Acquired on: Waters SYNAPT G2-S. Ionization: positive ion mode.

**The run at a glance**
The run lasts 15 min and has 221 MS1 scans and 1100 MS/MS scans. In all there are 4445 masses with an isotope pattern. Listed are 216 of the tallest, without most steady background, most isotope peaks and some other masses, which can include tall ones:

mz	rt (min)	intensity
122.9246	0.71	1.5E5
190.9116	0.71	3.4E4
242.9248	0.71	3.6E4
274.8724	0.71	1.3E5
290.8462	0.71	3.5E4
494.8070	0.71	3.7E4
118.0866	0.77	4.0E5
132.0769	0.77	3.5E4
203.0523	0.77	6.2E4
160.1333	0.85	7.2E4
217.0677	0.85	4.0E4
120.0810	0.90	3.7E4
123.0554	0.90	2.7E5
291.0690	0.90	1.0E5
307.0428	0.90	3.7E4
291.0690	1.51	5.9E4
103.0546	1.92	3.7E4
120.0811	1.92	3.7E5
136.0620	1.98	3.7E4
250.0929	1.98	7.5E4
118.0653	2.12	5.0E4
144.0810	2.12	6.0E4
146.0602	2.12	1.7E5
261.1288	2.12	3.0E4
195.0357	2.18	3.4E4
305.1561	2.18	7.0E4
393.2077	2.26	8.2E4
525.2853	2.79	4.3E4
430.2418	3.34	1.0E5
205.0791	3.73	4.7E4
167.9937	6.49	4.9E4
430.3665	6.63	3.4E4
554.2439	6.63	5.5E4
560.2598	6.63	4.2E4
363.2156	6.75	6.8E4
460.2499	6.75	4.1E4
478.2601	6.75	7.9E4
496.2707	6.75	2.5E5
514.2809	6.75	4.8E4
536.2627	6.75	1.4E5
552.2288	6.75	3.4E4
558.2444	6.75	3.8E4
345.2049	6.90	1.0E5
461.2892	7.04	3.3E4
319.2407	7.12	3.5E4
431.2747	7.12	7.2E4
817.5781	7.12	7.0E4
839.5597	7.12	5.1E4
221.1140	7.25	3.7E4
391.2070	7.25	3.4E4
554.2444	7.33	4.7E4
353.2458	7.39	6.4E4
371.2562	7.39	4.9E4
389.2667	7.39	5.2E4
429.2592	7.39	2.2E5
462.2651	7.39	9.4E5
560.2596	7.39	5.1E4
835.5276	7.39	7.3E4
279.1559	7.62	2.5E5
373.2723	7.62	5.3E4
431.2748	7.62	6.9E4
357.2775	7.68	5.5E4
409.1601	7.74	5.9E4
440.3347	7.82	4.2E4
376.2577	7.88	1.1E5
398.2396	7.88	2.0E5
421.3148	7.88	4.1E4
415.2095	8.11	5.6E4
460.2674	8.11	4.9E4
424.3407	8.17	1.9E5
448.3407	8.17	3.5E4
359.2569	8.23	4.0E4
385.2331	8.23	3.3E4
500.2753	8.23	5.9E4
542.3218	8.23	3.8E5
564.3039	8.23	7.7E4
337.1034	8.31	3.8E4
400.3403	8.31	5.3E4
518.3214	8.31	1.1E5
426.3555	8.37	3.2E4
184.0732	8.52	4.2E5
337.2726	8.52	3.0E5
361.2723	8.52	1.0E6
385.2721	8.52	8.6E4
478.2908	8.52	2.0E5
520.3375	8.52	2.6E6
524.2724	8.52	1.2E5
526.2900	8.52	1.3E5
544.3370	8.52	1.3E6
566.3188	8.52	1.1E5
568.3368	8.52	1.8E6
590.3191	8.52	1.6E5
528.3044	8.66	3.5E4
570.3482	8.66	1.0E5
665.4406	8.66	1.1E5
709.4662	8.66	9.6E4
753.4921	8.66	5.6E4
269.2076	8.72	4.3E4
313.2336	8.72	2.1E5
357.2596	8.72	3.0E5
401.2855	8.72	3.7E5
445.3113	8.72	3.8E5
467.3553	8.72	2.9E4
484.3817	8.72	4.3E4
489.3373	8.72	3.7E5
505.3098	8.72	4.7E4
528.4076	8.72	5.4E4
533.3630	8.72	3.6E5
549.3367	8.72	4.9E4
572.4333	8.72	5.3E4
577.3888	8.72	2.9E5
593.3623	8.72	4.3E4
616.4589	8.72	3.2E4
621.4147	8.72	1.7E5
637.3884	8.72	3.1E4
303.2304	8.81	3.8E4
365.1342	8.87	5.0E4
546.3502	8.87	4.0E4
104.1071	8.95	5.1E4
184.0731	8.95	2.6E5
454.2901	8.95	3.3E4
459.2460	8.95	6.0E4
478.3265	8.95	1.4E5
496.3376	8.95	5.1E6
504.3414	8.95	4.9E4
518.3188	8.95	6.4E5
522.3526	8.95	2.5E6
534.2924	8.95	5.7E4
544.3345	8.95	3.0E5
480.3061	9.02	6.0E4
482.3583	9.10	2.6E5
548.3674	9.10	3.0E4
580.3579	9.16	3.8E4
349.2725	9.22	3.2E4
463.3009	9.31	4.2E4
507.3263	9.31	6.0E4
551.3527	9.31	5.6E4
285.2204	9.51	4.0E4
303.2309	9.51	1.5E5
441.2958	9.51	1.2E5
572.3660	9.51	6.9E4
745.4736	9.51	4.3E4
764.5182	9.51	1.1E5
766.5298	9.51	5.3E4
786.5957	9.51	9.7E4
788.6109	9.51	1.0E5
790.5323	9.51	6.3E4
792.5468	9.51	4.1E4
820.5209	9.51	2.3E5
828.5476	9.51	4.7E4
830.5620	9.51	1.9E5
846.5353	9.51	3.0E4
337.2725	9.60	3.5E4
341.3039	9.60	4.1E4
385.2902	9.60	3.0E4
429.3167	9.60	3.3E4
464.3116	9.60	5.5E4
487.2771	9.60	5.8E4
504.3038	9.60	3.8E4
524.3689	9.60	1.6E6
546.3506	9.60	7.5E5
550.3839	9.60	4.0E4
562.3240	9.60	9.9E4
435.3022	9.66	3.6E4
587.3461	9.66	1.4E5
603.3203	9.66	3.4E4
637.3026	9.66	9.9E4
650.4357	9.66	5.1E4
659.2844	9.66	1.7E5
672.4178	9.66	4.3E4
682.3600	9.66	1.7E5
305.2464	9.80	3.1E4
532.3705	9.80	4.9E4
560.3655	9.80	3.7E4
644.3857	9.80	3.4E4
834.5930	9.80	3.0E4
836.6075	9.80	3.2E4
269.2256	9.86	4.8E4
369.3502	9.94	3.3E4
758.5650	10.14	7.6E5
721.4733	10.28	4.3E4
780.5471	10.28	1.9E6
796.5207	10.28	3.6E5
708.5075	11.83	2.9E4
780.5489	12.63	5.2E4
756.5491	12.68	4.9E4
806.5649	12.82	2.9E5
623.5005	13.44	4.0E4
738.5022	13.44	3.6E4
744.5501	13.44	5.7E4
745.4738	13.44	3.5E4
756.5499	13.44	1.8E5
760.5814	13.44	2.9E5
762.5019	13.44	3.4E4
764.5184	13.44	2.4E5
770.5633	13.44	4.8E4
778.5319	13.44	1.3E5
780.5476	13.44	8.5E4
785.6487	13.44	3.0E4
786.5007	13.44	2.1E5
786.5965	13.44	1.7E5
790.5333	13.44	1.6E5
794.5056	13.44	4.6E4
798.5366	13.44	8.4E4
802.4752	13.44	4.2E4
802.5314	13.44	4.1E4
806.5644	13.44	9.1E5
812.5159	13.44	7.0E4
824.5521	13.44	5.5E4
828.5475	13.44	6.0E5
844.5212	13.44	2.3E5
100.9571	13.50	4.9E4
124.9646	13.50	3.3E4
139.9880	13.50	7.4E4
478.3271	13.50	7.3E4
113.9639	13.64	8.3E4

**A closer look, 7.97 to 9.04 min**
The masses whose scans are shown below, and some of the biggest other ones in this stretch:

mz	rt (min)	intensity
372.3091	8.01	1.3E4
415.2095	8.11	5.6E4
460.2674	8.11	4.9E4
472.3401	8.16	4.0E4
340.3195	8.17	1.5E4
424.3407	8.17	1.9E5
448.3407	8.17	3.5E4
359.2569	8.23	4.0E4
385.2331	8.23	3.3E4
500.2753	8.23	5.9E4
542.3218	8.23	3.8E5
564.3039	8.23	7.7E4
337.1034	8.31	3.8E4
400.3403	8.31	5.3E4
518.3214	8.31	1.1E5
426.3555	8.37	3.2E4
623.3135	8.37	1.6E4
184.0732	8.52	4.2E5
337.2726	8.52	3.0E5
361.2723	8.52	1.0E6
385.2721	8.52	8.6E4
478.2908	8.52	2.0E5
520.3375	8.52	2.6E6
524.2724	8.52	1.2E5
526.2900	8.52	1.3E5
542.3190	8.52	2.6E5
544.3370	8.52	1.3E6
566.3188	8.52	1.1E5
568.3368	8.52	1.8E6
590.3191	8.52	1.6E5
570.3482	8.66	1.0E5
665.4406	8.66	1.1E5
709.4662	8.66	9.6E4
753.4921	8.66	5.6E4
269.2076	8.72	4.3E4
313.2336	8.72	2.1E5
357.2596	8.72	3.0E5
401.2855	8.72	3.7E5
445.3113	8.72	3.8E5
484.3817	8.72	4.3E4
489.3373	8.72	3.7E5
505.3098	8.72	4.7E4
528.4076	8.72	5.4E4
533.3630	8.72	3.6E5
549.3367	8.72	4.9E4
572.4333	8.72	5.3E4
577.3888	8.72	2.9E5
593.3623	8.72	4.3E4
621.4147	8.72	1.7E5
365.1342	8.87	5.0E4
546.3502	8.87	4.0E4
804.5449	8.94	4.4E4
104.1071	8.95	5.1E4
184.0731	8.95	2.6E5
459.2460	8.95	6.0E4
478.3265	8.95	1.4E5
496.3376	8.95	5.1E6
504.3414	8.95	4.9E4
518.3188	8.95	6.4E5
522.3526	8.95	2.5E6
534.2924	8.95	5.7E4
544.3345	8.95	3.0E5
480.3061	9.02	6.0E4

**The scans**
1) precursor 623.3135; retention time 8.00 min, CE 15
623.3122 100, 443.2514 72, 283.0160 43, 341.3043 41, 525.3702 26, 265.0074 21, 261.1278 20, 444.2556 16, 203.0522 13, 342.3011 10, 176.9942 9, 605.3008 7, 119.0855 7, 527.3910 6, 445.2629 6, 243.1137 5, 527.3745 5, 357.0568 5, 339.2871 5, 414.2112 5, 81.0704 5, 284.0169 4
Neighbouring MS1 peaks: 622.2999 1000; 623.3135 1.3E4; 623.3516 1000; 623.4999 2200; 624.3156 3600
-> Not annotated.

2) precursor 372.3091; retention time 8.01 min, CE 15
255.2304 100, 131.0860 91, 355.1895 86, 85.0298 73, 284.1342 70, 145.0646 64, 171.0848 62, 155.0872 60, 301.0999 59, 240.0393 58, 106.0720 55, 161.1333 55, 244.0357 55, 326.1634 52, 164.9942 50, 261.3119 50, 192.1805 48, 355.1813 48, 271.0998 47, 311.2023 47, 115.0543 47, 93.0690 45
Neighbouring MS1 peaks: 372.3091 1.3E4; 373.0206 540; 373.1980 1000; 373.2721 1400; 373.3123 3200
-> Ion formula probably C21H42NO4+. Much of the strong signal is not assigned to this ion.

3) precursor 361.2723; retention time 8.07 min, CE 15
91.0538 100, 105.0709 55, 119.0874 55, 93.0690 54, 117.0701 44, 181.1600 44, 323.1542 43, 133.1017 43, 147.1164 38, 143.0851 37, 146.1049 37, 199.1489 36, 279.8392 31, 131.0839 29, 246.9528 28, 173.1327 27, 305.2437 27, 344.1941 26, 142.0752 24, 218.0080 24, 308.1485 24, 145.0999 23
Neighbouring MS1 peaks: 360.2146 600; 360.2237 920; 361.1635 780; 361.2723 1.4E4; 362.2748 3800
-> The ion is C23H37O3+. Much of the strong signal is not assigned to this ion.

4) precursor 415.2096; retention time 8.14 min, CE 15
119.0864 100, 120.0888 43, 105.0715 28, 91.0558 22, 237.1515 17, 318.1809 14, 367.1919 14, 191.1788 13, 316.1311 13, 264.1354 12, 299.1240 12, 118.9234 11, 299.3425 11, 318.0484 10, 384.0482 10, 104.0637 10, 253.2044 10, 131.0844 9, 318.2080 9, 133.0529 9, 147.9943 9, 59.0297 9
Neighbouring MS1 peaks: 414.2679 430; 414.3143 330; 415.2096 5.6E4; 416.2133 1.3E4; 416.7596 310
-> The ion is C24H31O6+. A better scan would help confirm this.

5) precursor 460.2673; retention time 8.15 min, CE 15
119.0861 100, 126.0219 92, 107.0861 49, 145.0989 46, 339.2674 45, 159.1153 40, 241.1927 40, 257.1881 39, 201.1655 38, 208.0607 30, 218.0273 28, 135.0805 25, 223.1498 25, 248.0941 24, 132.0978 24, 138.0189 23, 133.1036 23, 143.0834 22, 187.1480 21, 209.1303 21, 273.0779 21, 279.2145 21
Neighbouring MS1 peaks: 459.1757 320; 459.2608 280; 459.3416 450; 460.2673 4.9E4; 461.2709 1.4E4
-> Ion formula probably C26H38NO6+.

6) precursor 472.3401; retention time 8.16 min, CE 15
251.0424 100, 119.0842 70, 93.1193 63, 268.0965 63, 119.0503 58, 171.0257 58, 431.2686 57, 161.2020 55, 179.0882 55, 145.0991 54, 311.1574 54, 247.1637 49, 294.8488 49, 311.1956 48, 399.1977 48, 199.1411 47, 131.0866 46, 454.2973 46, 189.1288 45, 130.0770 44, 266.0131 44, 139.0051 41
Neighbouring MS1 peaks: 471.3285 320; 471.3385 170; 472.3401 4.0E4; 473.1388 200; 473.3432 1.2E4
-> Ion formula probably C29H46NO4+. Much of the strong signal is not assigned to this ion.

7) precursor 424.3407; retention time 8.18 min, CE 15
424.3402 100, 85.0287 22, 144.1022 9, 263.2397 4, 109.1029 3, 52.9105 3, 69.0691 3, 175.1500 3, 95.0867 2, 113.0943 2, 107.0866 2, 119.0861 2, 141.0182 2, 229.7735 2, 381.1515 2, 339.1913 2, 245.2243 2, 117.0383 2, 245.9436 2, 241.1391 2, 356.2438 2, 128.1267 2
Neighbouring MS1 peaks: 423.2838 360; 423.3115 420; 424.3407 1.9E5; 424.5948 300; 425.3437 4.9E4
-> Ranked ion formulas (unconfirmed): C25H46NO4+, score 0.16. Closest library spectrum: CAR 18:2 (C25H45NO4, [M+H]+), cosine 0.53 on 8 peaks; too weak to name it.

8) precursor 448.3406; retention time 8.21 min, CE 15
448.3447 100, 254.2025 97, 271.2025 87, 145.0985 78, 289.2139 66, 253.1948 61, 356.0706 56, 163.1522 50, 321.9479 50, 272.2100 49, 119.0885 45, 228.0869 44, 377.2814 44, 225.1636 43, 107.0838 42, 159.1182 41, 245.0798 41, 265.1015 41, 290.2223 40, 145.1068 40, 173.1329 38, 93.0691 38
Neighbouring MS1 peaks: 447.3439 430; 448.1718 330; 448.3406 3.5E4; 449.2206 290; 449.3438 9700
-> Ion formula probably C27H46NO4+. Much of the strong signal is not assigned to this ion.

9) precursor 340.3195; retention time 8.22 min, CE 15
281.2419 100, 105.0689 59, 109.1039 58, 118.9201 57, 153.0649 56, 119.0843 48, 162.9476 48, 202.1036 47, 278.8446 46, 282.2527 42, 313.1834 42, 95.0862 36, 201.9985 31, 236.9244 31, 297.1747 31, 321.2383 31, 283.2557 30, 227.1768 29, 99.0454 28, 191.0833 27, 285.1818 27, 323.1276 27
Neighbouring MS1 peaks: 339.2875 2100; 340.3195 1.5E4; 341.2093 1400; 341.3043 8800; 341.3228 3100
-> Ion formula probably C21H42NO2+. A better scan would help confirm this. Much of the strong signal is not assigned to this ion.

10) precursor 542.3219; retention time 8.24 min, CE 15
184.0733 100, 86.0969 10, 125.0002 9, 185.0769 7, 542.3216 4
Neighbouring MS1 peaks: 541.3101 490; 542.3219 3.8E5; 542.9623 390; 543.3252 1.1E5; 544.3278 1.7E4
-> Likely the lipid LPC 20:5 (C28H48NO7P, [M+H]+). Estimated probability 0.82.
Peak formulas, by exact mass: 86.0969 C5H12N+; 125.0002 C2H6O4P+; 184.0733 C5H15NO4P+; 542.3216 C28H49NO7P+ (precursor)

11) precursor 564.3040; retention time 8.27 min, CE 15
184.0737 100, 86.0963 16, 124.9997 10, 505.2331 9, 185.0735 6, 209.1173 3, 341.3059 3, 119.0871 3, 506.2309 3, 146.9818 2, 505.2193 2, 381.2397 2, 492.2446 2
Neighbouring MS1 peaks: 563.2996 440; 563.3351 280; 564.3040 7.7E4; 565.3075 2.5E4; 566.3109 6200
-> Comes out with scan 10, and together they fit one molecule, C28H48NO7P, as [M+H]+ there and [M+Na]+ here. So this ion is probably C28H48NNaO7P+.
Peak formulas, by exact mass: 86.0963 C5H12N+; 505.2331 C25H39NaO7P+ (loss of C3H9N)

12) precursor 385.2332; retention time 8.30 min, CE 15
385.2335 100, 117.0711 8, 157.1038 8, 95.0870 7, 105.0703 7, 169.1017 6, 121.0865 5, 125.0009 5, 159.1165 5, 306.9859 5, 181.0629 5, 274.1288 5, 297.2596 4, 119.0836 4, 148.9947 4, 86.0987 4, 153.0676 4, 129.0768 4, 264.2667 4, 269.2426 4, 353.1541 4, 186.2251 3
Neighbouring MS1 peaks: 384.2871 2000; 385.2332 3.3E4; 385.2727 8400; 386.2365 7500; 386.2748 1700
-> Ion formula probably C22H34NaO4+.

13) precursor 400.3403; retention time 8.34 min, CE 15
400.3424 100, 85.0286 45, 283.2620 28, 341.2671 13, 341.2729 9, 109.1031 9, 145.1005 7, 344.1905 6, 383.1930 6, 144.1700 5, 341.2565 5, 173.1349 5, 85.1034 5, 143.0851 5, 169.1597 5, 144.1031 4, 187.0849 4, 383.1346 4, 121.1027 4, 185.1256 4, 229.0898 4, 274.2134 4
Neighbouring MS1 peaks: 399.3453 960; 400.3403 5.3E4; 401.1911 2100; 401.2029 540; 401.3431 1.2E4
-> [M+H]+ of CAR 16:0, C23H45NO4 (rule-based lipid annotation).
Peak formulas, by exact mass: 85.0286 C4H5O2+; 143.0851 C11H11+; 144.1031 C7H14NO2+; 145.1005 C11H13+; 169.1597 C11H21O+; 400.3424 C23H46NO4+ (precursor)

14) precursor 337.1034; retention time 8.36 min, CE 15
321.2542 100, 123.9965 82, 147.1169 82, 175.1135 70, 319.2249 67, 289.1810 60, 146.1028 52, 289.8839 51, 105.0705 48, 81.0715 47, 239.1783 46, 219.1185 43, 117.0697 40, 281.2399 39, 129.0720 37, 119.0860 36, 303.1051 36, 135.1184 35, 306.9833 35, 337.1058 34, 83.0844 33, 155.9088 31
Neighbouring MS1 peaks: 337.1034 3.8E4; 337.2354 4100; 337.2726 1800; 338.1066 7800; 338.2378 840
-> No confident match or formula.

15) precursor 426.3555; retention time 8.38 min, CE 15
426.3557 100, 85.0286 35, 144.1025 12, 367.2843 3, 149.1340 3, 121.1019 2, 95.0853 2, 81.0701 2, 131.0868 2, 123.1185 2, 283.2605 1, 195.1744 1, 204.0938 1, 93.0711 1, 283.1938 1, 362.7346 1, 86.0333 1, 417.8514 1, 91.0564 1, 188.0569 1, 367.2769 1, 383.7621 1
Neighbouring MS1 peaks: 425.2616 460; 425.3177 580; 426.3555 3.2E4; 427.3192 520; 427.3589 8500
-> [M+H]+ of CAR 18:1, C25H47NO4 (rule-based lipid annotation). Double-bond position and branching are not determined.
Peak formulas, by exact mass: 81.0701 C6H9+; 85.0286 C4H5O2+; 95.0853 C7H11+; 121.1019 C9H13+; 131.0868 C10H11+; 144.1025 C7H14NO2+; 195.1744 C13H23O+; 367.2843 C22H39O4+ (loss of C3H9N); 426.3557 C25H48NO4+ (precursor)

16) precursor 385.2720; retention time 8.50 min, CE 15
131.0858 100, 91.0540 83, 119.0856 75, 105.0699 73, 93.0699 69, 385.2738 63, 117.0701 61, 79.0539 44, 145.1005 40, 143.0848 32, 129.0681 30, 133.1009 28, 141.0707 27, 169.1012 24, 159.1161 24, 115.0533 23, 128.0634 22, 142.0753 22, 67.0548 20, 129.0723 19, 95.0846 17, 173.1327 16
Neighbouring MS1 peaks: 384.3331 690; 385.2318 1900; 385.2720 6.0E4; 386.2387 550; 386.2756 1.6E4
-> The ion is C25H37O3+. Estimated probability 1.00.
Peak formulas, by exact mass: 67.0548 C5H7+; 79.0539 C6H7+; 91.0540 C7H7+; 93.0699 C7H9+; 105.0699 C8H9+; 117.0701 C9H9+; 119.0856 C9H11+; 131.0858 C10H11+; 133.1009 C10H13+; 141.0707 C11H9+; 145.1005 C11H13+; 169.1012 C13H13+; 173.1327 C13H17+; 385.2738 C25H37O3+ (precursor)

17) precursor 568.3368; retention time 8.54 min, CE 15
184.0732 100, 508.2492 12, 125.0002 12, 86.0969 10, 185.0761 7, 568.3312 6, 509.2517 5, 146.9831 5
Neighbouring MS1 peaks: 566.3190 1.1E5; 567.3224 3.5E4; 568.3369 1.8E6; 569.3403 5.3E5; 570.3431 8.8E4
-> Likely the lipid LPC 22:6 (C30H50NO7P, [M+H]+). Estimated probability 0.82.
Peak formulas, by exact mass: 86.0969 C5H12N+; 125.0002 C2H6O4P+; 184.0732 C5H15NO4P+

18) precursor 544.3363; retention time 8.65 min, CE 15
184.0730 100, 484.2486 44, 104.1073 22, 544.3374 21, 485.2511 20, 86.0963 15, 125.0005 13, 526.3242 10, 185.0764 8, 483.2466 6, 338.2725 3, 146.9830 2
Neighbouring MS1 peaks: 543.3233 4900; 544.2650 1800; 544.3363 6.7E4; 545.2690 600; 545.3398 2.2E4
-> A weak lead: LPC 20:4, C28H50NO7P, [M+H]+. A better scan would help confirm this. Estimated probability 0.55.
Peak formulas, by exact mass: 86.0963 C5H12N+; 104.1073 C5H14NO+; 125.0005 C2H6O4P+; 184.0730 C5H15NO4P+; 544.3374 C28H51NO7P+ (precursor)

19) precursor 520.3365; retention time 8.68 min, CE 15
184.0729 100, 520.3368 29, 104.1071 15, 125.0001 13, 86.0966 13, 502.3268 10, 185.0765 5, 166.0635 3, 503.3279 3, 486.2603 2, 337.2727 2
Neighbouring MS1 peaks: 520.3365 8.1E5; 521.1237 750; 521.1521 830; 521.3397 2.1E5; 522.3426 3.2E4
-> lysophosphatidylcholine; LPC 18:2; C26H50NO7P; [M+H]+.
Peak formulas, by exact mass: 86.0966 C5H12N+; 104.1071 C5H14NO+; 125.0001 C2H6O4P+; 184.0729 C5H15NO4P+; 520.3368 C26H51NO7P+ (precursor)

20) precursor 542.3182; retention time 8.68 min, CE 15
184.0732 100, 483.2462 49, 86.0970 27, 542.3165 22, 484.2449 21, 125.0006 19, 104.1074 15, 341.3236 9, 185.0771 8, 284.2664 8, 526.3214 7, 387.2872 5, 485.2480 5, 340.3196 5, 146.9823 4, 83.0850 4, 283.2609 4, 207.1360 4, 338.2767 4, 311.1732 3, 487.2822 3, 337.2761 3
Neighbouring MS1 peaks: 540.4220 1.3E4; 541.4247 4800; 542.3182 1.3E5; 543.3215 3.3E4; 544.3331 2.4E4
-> Elutes with scan 19, and the two masses fit one molecule, C26H50NO7P, as [M+H]+ there and [M+Na]+ here. So this ion is probably C26H50NNaO7P+.
Peak formulas, by exact mass: 86.0970 C5H12N+; 104.1074 C5H14NO+; 146.9823 C2H5NaO4P+; 387.2872 C23H40NaO3+ (loss of C3H10NO4P); 484.2449 C22H40NNaO7P+ (loss of C4H10); 542.3165 C26H50NNaO7P+ (precursor)

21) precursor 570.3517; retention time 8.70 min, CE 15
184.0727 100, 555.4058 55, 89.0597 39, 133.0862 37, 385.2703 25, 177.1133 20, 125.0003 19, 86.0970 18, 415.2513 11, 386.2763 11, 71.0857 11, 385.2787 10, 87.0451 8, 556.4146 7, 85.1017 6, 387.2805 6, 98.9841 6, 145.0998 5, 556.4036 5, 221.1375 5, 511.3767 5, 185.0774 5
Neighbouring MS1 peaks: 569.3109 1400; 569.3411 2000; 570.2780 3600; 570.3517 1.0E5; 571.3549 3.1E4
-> Level 3: LPC 22:5 | C30H52NO7P | [M+H]+.
Peak formulas, by exact mass: 71.0857 C5H11+; 85.1017 C6H13+; 86.0970 C5H12N+; 87.0451 C4H7O2+; 98.9841 H4O4P+; 125.0003 C2H6O4P+; 385.2703 C18H42O6P+ (loss of C12H11NO)

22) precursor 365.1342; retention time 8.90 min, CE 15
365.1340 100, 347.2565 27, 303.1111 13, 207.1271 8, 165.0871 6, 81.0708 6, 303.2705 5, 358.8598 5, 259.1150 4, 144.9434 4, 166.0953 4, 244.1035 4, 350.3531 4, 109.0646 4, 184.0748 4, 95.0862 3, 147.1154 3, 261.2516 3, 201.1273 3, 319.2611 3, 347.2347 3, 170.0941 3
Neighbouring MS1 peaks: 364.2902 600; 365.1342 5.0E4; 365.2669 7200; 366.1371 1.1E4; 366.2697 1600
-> Unassigned.

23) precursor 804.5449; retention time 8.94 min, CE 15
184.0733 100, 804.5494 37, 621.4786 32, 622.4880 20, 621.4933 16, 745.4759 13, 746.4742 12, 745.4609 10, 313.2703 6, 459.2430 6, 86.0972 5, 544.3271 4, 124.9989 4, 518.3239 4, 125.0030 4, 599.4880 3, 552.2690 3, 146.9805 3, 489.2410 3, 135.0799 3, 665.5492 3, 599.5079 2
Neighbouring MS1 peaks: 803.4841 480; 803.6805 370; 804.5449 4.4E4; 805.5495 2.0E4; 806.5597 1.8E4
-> Likely the lipid PC 38:7 (C46H78NO8P, [M+H]+). Estimated probability 0.90.
Peak formulas, by exact mass: 86.0972 C5H12N+; 184.0733 C5H15NO4P+; 518.3239 C26H49NO7P+; 621.4933 C44H63NO+•; 746.4742 C42H69NO8P+ (loss of C4H10); 804.5494 C46H79NO8P+ (precursor)

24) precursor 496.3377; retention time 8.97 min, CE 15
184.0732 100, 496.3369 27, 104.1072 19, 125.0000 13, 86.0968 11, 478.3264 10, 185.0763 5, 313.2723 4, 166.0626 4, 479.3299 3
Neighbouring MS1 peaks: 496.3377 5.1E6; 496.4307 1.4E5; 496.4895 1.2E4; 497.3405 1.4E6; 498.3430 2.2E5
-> Level 3: LPC 16:0 | C24H50NO7P | [M+H]+.
Peak formulas, by exact mass: 86.0968 C5H12N+; 104.1072 C5H14NO+; 125.0000 C2H6O4P+; 184.0732 C5H15NO4P+; 496.3369 C24H51NO7P+ (precursor)

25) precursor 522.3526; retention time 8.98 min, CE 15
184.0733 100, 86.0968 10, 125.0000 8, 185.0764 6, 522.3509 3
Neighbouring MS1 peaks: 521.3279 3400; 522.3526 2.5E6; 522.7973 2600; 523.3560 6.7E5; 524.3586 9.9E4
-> The ion is C26H53NO7P+. Estimated probability 1.00. Likely class: Glycerophospholipids.
Peak formulas, by exact mass: 86.0968 C5H12N+; 125.0000 C2H6O4P+; 184.0733 C5H15NO4P+; 522.3509 C26H53NO7P+ (precursor)

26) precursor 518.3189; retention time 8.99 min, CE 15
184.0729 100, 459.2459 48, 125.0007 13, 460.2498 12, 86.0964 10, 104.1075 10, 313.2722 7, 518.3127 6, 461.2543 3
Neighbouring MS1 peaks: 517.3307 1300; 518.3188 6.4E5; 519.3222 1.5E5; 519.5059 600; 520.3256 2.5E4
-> Elutes with scan 24, and together they fit one molecule, C24H50NO7P, as [M+H]+ there and [M+Na]+ here. So this ion is probably C24H50NNaO7P+.
Peak formulas, by exact mass: 86.0964 C5H12N+; 104.1075 C5H14NO+

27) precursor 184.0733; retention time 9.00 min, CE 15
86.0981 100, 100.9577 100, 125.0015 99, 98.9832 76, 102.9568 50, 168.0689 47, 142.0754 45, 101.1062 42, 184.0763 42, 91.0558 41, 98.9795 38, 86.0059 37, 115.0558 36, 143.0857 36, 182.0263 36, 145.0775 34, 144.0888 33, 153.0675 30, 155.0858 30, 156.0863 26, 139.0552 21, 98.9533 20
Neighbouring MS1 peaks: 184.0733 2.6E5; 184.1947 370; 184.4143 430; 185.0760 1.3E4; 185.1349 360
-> Appears at about the same time as scan 24, whose fragments include this mass, so it may be a piece broken off in the ion source. Without that clue: Ion formula probably C5H15NO4P+. A better scan would help confirm this. Much of the strong signal is not assigned to this ion.

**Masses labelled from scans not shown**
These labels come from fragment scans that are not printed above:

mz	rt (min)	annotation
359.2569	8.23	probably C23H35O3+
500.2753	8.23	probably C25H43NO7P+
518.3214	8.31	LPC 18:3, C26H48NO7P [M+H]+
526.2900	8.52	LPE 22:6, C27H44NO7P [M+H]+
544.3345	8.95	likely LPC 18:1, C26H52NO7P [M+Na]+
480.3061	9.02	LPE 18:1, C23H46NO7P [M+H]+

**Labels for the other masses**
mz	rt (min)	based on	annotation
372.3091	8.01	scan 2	tentatively C21H42NO4+ (the spectrum may be mixed)
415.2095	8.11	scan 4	probably C24H31O6+
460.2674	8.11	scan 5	tentatively C26H38NO6+
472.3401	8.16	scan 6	tentatively C29H46NO4+ (the spectrum may be mixed)
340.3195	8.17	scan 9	tentatively C21H42NO2+ (the spectrum may be mixed)
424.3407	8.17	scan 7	unlabelled
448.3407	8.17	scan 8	tentatively C27H46NO4+ (the spectrum may be mixed)
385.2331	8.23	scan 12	tentatively C22H34NaO4+
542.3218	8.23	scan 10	likely LPC 20:5, C28H48NO7P [M+H]+
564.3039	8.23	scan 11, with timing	probably [M+Na]+ of the molecule that gives 542.3218 (likely LPC 20:5)
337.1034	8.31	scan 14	unlabelled
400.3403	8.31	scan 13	CAR 16:0, C23H45NO4 [M+H]+
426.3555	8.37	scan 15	CAR 18:1, C25H47NO4 [M+H]+
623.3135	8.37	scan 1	unlabelled
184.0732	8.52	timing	probably an in-source fragment of the molecule that gives 520.3375 (LPC 18:2)
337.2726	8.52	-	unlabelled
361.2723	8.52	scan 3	probably C23H37O3+ (the spectrum may be mixed)
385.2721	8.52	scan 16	C25H37O3+
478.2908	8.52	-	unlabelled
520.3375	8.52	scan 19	LPC 18:2, C26H50NO7P [M+H]+
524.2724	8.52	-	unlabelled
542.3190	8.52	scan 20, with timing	probably [M+Na]+ of the molecule that gives 520.3375 (LPC 18:2)
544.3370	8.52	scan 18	tentatively LPC 20:4, C28H50NO7P [M+H]+
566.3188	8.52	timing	probably [M+Na]+ of the molecule that gives 544.3370 (tentatively LPC 20:4)
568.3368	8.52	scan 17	likely LPC 22:6, C30H50NO7P [M+H]+
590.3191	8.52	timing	probably [M+Na]+ of the molecule that gives 568.3368 (likely LPC 22:6)
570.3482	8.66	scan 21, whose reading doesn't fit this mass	unlabelled
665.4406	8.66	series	probably a PEG-type polymer or detergent, in a series with steps of C2H4O
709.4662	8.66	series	probably a PEG-type polymer or detergent, in a series with steps of C2H4O
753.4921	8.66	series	probably a PEG-type polymer or detergent, in a series with steps of C2H4O
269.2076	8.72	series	probably a PEG-type polymer or detergent, in a series with steps of C2H4O
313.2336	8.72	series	probably a PEG-type polymer or detergent, in a series with steps of C2H4O
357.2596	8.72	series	probably a PEG-type polymer or detergent, in a series with steps of C2H4O
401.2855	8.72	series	probably a PEG-type polymer or detergent, in a series with steps of C2H4O
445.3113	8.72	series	probably a PEG-type polymer or detergent, in a series with steps of C2H4O
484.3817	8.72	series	probably a PEG-type polymer or detergent, in a series with steps of C2H4O
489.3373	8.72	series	probably a PEG-type polymer or detergent, in a series with steps of C2H4O
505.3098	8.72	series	probably a PEG-type polymer or detergent, in a series with steps of C2H4O
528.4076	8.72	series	probably a PEG-type polymer or detergent, in a series with steps of C2H4O
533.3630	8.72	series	probably a PEG-type polymer or detergent, in a series with steps of C2H4O
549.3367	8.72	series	probably a PEG-type polymer or detergent, in a series with steps of C2H4O
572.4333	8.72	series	probably a PEG-type polymer or detergent, in a series with steps of C2H4O
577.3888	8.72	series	probably a PEG-type polymer or detergent, in a series with steps of C2H4O
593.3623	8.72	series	probably a PEG-type polymer or detergent, in a series with steps of C2H4O
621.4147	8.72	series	probably a PEG-type polymer or detergent, in a series with steps of C2H4O
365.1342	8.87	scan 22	unlabelled
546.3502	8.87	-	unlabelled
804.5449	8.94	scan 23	likely PC 38:7, C46H78NO8P [M+H]+
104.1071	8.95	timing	probably an in-source fragment of the molecule that gives 496.3376 (LPC 16:0)
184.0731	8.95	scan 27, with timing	C5H15NO4P+, probably an in-source fragment of the molecule that gives 496.3376 (LPC 16:0)
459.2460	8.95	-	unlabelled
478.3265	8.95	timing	probably [M+H-H2O]+ of the molecule that gives 496.3376 (LPC 16:0)
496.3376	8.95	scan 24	LPC 16:0, C24H50NO7P [M+H]+
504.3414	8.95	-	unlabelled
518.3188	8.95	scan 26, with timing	probably [M+Na]+ of the molecule that gives 496.3376 (LPC 16:0)
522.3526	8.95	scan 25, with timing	probably [M+H]+ of the molecule that gives 544.3345 (likely LPC 18:1)
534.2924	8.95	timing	probably [M+K]+ of the molecule that gives 496.3376 (LPC 16:0)

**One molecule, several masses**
- At 8.23 min, 2 masses probably come from one molecule, likely LPC 20:5 (C28H48NO7P): 542.3218 [M+H]+ and 564.3039 [M+Na]+.
- At 8.52 min, 3 masses probably come from one molecule, LPC 18:2 (C26H50NO7P): 520.3375 [M+H]+, 542.3190 [M+Na]+ and 184.0732 fragment.
- At 8.52 min, 2 masses probably come from one molecule, likely LPC 22:6 (C30H50NO7P): 568.3368 [M+H]+ and 590.3191 [M+Na]+.
- At 8.52 min, 2 masses probably come from one molecule, tentatively LPC 20:4 (C28H50NO7P): 544.3370 [M+H]+ and 566.3188 [M+Na]+.
- At 8.95 min, 6 masses probably come from one molecule, LPC 16:0 (C24H50NO7P): 496.3376 [M+H]+, 518.3188 [M+Na]+, 534.2924 [M+K]+, 478.3265 [M+H-H2O]+, 104.1071 fragment and 184.0731 fragment.
- At 8.95 min, 2 masses probably come from one molecule, likely LPC 18:1 (C26H52NO7P): 544.3345 [M+Na]+ and 522.3526 [M+H]+.